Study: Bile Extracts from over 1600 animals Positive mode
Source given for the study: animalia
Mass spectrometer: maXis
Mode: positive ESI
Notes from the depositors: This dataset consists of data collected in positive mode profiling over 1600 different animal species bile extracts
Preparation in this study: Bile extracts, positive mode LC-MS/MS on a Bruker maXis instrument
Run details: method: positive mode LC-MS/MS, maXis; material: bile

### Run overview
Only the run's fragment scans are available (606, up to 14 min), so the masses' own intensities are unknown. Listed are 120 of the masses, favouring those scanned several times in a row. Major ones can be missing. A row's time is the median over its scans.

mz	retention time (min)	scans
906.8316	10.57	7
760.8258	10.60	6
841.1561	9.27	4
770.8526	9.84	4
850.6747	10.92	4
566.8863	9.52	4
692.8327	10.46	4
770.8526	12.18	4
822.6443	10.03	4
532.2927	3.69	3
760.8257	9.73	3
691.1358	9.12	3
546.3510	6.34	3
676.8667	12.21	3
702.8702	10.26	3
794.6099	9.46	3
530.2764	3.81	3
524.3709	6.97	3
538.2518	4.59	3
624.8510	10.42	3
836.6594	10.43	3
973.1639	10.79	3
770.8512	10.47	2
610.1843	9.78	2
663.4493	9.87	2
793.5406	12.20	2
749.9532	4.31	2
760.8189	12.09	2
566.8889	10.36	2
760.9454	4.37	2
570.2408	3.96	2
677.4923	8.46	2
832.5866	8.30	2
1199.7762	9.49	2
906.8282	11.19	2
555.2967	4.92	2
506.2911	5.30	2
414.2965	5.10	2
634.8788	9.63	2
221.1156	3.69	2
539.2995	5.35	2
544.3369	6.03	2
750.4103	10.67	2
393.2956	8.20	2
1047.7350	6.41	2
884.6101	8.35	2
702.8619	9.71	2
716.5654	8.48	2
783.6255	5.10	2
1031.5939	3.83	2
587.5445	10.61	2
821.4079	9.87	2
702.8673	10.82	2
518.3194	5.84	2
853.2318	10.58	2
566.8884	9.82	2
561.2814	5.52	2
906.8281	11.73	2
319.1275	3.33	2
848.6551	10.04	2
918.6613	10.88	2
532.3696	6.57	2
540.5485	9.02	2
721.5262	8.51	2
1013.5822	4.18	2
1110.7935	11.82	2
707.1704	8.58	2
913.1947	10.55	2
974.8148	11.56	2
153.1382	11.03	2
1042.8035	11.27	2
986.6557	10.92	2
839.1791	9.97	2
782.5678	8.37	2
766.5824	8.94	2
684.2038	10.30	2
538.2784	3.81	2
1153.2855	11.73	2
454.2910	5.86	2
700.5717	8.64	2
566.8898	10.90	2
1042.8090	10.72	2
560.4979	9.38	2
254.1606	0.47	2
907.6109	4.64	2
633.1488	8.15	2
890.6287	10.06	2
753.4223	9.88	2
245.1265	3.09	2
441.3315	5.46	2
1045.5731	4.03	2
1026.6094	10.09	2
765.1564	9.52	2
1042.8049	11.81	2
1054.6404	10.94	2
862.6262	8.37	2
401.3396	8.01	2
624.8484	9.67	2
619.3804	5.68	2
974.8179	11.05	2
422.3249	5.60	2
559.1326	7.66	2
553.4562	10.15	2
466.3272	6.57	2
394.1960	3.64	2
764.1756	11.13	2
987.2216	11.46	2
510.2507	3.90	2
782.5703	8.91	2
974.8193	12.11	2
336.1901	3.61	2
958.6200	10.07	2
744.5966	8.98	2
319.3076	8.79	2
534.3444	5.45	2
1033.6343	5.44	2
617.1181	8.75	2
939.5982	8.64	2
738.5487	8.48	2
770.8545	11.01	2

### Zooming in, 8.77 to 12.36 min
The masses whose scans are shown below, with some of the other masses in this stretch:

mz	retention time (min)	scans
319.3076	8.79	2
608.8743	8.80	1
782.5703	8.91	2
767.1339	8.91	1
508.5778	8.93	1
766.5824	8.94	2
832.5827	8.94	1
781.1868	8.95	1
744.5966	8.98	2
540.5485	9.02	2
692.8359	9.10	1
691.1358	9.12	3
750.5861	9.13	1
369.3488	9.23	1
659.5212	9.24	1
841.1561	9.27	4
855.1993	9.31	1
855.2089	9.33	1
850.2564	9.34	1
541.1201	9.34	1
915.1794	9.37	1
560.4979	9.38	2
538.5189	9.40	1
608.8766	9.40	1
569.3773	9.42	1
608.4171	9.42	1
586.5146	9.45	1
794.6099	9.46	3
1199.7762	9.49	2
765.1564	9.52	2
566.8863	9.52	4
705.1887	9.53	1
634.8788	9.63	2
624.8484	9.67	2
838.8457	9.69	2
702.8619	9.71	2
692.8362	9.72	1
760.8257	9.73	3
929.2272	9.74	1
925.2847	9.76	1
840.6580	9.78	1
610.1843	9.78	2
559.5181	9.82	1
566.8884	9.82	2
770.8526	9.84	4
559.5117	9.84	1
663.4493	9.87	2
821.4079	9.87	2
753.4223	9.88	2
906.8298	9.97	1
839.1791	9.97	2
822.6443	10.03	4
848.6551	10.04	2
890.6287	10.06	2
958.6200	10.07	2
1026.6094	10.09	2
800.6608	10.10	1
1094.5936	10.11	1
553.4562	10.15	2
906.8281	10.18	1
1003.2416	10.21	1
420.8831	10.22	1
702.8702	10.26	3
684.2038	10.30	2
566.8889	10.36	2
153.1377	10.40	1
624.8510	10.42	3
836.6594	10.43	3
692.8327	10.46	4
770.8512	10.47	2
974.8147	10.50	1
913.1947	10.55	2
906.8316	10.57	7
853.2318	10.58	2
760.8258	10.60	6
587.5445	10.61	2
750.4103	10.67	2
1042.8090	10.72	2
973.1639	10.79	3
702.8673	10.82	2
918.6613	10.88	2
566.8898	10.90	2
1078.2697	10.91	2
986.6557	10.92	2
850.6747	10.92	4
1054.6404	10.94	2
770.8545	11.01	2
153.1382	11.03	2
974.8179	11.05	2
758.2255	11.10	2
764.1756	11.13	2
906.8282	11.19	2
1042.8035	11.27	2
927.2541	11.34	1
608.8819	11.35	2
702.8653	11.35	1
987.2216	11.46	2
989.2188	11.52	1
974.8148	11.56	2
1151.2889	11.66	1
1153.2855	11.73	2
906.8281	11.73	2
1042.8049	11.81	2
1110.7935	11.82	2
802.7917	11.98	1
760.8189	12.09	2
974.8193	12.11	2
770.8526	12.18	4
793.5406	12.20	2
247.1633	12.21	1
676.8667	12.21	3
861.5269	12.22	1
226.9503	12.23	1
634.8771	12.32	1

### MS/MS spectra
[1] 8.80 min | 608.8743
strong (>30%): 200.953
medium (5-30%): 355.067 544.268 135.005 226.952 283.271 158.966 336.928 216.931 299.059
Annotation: Likely inorganic or metal-containing ion.

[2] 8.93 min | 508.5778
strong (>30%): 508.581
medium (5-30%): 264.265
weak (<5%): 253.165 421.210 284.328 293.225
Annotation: Ion formula probably C35H74N+. This scan alone may not settle the call.

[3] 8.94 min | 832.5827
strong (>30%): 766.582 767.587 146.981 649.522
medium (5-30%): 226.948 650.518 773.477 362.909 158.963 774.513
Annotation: Ion formula probably C48H83NO8P+. This scan alone may not settle the call.

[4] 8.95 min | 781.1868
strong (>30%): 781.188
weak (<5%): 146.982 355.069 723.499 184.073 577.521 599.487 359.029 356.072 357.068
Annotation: Likely siloxane background ion. This scan alone may not settle the call.

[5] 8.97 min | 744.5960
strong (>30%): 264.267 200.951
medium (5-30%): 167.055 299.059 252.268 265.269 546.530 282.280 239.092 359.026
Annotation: Likely formula C42H81NO9 ([M+H]+, ion C42H82NO9+).
Fragment ions:
282.280 C18H36NO+
264.267 C18H34N+
252.268 C17H34N+
239.092 C12H15O5+
167.055 C5H11O6+

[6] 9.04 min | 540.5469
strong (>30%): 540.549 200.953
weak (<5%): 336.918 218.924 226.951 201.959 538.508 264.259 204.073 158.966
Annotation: Likely inorganic or metal-containing ion.

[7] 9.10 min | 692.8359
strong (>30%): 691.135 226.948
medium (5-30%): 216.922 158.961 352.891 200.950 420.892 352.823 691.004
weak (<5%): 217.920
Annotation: Likely inorganic or metal-containing ion. This scan alone may not settle the call.

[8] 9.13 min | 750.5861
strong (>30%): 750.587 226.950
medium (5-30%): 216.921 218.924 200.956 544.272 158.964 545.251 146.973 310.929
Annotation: Ion formula probably C44H80NO8+. This scan alone may not settle the call. Much of the strong signal is not assigned to this ion.

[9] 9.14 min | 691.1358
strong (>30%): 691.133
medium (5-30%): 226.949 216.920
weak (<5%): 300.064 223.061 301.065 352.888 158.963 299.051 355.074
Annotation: Likely inorganic or metal-containing ion. This scan alone may not settle the call.

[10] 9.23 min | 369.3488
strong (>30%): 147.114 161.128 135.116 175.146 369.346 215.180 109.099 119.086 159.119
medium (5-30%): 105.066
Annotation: Composition C27H45+; not identified further. Much of the strong signal is not assigned to this ion.

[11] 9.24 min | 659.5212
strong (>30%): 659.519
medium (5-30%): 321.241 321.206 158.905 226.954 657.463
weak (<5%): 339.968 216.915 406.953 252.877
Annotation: Composition C39H72NaO6+; not identified further. This scan alone may not settle the call.

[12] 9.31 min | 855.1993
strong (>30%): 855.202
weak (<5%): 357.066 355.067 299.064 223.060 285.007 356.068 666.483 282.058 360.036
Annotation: Ion formula probably C42H40NaO18+. This scan alone may not settle the call.
Fragment ions:
355.067 C15H15O10+
299.064 C18H12NaO3+
223.060 C11H11O5+

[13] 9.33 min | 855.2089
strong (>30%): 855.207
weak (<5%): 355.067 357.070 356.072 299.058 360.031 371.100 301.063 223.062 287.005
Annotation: Ion formula probably C42H40NaO18+. This scan alone may not settle the call.
Fragment ions:
855.207 C42H40NaO18+ precursor
371.100 C25H16NaO2+

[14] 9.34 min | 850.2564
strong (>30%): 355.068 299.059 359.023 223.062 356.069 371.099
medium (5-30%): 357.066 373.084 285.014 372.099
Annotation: Likely siloxane background ion.

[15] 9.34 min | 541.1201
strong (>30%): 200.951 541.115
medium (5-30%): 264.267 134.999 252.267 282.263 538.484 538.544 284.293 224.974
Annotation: Likely siloxane background ion. This scan alone may not settle the call.

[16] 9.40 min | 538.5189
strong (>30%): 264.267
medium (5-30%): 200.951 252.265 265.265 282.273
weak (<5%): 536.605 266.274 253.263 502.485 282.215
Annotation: Probably Cer 34:1;O2, C34H67NO3, as [M+H]+. This scan alone may not settle the call.
Fragment ions:
264.267 C18H34N+
252.265 C17H34N+

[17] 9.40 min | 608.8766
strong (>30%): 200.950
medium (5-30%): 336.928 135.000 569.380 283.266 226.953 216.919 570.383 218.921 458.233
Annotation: Likely inorganic or metal-containing ion.

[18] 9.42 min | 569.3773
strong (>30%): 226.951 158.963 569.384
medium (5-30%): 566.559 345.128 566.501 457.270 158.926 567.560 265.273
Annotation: Ion formula probably C33H54NaO6+. Another ion of the same compound would help confirm this. Much of the strong signal is not assigned to this ion.

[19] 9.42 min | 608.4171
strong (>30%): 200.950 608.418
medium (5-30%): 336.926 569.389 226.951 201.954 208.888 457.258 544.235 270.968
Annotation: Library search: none. Tentative formulas, best first: C31H64NO6P2+, score 0.21.

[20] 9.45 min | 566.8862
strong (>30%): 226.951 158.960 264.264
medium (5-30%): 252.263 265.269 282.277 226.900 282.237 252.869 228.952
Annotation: Likely salt cluster ion. This scan alone may not settle the call.

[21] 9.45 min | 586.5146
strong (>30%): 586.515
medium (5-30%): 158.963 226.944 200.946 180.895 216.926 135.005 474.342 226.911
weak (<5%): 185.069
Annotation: Ion formula probably C38H68NO3+. This scan alone may not settle the call.

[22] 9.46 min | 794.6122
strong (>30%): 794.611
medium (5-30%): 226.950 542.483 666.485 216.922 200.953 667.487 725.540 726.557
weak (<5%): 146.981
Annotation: Ion formula probably C44H85NNaO9+. Another ion of the same compound would help confirm this.

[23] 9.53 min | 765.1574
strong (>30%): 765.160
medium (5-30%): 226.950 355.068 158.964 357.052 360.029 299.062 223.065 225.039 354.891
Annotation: Likely siloxane background ion. This scan alone may not settle the call.

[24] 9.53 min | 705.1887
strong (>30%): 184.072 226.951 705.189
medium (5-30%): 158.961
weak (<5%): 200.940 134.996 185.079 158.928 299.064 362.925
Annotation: Likely siloxane background ion. This scan alone may not settle the call.

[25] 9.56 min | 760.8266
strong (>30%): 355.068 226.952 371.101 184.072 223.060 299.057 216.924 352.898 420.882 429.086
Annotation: Probably not a sample metabolite as such: salt cluster ion, C10H10O20ClNa12+. This scan alone may not settle the call.

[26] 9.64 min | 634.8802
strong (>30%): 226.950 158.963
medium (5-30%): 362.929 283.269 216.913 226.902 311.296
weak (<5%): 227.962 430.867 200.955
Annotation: Likely salt cluster ion.

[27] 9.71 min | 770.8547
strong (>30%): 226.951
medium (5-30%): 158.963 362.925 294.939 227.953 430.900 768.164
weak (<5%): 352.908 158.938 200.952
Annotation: Likely salt cluster ion.

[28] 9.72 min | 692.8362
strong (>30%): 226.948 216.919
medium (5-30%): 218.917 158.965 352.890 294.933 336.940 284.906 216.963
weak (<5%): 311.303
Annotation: Likely inorganic or metal-containing ion.

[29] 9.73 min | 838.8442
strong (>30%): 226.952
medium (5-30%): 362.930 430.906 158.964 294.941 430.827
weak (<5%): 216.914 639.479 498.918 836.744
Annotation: Likely salt cluster ion.

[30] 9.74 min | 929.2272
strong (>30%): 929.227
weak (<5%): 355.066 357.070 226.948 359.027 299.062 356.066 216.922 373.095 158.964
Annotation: Likely siloxane background ion. This scan alone may not settle the call.

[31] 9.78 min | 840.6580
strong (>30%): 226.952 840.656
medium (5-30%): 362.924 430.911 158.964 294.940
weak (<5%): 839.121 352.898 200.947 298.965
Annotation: Ion formula probably C48H90NO10+. This scan alone may not settle the call. Much of the strong signal is not assigned to this ion.

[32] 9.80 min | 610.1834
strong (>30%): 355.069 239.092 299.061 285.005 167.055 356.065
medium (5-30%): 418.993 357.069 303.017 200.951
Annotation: Likely siloxane background ion. This scan alone may not settle the call.

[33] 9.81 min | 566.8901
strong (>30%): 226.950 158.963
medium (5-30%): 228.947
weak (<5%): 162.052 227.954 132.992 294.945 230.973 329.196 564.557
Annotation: Likely salt cluster ion.

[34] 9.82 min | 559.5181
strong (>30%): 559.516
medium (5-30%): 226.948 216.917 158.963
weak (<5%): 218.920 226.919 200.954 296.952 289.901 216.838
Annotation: Likely inorganic or metal-containing ion.

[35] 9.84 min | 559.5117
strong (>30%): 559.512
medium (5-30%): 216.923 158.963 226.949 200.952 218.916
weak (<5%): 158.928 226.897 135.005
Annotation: Likely inorganic or metal-containing ion.

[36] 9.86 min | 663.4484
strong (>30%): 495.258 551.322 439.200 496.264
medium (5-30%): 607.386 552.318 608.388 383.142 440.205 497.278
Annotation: [M+H]+ of C42H63O4P, probably Tris(2,4-di-tert-butylphenyl)phosphate, CC(C)(C)c1ccc(OP(=O)(Oc2ccc(C(C)(C)C)cc2C(C)(C)C)Oc2ccc(C(C)(C)C)cc2C(C)(C)C)c(C(C)(C)C)c1. Much of the strong signal is not assigned to this ion.

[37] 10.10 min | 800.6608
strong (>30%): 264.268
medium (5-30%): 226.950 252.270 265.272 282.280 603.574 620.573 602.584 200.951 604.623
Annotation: Likely formula C46H89NO9 ([M+H]+, ion C46H90NO9+). This scan alone may not settle the call.
Fragment ions:
620.573 C43H74NO+
602.584 C40H76NO2+
282.280 C18H36NO+
264.268 C18H34N+
252.270 C17H34N+

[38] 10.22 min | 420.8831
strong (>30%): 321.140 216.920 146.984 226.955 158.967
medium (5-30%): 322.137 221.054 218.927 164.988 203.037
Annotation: Likely inorganic or metal-containing ion.

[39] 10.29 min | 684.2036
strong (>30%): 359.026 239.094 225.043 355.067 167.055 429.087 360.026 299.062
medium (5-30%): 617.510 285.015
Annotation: Likely siloxane background ion.

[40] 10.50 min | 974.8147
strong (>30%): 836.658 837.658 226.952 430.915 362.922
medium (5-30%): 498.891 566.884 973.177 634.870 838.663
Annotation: Ion formula probably C63H108NO6+. Much of the strong signal is not assigned to this ion.

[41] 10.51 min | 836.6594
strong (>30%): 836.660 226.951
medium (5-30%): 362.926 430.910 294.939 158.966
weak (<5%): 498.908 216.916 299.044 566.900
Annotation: Ion formula probably C47H91NNaO9+. Another ion of the same compound would help confirm this.

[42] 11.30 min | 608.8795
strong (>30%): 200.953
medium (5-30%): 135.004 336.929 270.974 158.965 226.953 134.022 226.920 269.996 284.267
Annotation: Likely inorganic or metal-containing ion.

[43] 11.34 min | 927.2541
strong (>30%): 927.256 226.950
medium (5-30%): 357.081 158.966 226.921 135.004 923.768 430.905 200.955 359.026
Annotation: Likely siloxane background ion. This scan alone may not settle the call.

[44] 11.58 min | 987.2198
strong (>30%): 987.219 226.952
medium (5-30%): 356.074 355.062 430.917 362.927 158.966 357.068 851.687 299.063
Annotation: Likely siloxane background ion. This scan alone may not settle the call.

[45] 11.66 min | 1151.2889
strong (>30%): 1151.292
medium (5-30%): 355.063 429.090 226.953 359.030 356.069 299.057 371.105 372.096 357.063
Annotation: Likely siloxane background ion. This scan alone may not settle the call.

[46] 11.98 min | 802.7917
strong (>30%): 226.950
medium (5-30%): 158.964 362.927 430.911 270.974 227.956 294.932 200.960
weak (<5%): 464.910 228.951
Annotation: Probably not a sample metabolite as such: salt cluster ion, C9H13O20Cl2Na11K+.

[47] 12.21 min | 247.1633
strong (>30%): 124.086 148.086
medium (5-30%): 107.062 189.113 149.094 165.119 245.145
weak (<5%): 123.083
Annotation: Ion formula probably C12H19N6+.
Fragment ions:
189.113 C10H13N4+
148.086 C8H10N3+
124.086 C6H10N3+

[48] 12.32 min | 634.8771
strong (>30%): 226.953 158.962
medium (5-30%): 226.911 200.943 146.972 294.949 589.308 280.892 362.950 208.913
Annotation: Likely salt cluster ion. This scan alone may not settle the call.

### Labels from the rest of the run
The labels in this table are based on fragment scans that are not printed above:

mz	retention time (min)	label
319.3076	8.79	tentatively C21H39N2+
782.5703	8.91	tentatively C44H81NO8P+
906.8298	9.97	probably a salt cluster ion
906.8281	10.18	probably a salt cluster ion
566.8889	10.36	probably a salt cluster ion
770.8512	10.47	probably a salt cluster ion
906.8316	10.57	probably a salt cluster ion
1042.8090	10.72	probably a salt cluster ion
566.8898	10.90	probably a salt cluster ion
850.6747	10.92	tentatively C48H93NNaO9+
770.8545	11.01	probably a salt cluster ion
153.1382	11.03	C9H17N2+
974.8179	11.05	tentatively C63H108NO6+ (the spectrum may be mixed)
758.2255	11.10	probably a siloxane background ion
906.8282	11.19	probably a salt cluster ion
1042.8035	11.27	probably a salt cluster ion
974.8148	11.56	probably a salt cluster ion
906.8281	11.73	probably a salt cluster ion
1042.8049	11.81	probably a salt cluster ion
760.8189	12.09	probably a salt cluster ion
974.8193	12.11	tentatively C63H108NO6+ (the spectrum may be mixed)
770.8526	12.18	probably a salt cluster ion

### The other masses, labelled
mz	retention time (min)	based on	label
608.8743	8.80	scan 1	probably an inorganic or metal-containing ion
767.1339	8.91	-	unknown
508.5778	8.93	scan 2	tentatively C35H74N+
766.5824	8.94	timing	probably [M+Na]+ of the molecule that gives 744.5966 (C42H81NO9)
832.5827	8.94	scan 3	tentatively C48H83NO8P+
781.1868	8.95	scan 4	probably a siloxane background ion
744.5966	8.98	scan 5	probably C42H81NO9 [M+H]+
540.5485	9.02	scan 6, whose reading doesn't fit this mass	unknown
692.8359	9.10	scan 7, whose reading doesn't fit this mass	unknown
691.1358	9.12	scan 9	probably an inorganic or metal-containing ion
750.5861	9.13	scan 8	tentatively C44H80NO8+ (the spectrum may be mixed)
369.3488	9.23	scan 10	probably C27H45+ (the spectrum may be mixed)
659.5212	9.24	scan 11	probably C39H72NaO6+
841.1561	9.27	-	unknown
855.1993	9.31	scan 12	tentatively C42H40NaO18+
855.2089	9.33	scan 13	tentatively C42H40NaO18+
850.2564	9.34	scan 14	probably a siloxane background ion
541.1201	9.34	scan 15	probably a siloxane background ion
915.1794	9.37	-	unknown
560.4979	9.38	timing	probably [M+Na]+ of the molecule that gives 538.5189 (likely Cer 34:1;O2)
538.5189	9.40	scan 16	likely Cer 34:1;O2, C34H67NO3 [M+H]+
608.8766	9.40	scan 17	probably an inorganic or metal-containing ion
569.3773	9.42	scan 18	tentatively C33H54NaO6+ (the spectrum may be mixed)
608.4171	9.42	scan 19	unknown
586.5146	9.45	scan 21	tentatively C38H68NO3+
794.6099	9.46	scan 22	tentatively C44H85NNaO9+
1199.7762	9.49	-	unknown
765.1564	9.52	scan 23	probably a siloxane background ion
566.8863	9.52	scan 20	probably a salt cluster ion
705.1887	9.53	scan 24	probably a siloxane background ion
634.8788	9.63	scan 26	probably a salt cluster ion
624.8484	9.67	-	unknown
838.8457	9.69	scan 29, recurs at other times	probably a salt cluster ion (perhaps background, or a peak's tail)
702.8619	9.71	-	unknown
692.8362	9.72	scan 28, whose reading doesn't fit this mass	unknown
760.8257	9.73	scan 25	probably a salt cluster ion
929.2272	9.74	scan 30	probably a siloxane background ion
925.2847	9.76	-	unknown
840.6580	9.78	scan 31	tentatively C48H90NO10+ (the spectrum may be mixed)
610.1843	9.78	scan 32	probably a siloxane background ion
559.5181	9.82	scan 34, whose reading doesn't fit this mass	unknown
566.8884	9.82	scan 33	probably a salt cluster ion
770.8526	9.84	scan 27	probably a salt cluster ion
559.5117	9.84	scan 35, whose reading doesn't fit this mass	unknown
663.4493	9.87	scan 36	likely Tris(2,4-di-tert-butylphenyl)phosphate, C42H63O4P [M+H]+ (the spectrum may be mixed), usually a lab contaminant
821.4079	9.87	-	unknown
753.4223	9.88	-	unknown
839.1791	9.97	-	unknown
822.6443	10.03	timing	probably [M+Na]+ of the molecule that gives 800.6608 (C46H89NO9)
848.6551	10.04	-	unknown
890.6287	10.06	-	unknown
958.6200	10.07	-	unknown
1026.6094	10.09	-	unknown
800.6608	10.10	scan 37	probably C46H89NO9 [M+H]+
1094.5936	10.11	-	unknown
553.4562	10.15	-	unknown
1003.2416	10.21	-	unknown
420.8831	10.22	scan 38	probably an inorganic or metal-containing ion
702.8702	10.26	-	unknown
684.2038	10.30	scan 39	probably a siloxane background ion
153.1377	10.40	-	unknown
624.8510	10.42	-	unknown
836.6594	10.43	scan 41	tentatively C47H91NNaO9+
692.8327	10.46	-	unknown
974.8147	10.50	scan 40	tentatively C63H108NO6+ (the spectrum may be mixed)
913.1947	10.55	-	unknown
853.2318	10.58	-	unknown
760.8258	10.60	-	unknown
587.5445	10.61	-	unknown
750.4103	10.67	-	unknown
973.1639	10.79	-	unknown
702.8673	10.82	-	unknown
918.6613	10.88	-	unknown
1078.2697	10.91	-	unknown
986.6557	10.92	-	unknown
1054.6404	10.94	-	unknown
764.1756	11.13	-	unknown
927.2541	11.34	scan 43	probably a siloxane background ion
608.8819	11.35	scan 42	probably an inorganic or metal-containing ion
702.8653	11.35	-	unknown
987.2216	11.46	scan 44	probably a siloxane background ion
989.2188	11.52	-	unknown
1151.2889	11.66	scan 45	probably a siloxane background ion
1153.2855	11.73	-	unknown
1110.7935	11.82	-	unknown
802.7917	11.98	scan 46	probably a salt cluster ion
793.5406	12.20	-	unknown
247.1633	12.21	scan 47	tentatively C12H19N6+
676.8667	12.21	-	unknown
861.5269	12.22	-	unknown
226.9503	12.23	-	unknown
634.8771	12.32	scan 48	probably a salt cluster ion

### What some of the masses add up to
- At 8.98 min, 2 masses probably come from one molecule, C42H81NO9: 744.5966 [M+H]+ and 766.5824 [M+Na]+.
- At 9.40 min, 2 masses probably come from one molecule, likely Cer 34:1;O2 (C34H67NO3): 538.5189 [M+H]+ and 560.4979 [M+Na]+.
- At 10.10 min, 2 masses probably come from one molecule, C46H89NO9: 800.6608 [M+H]+ and 822.6443 [M+Na]+.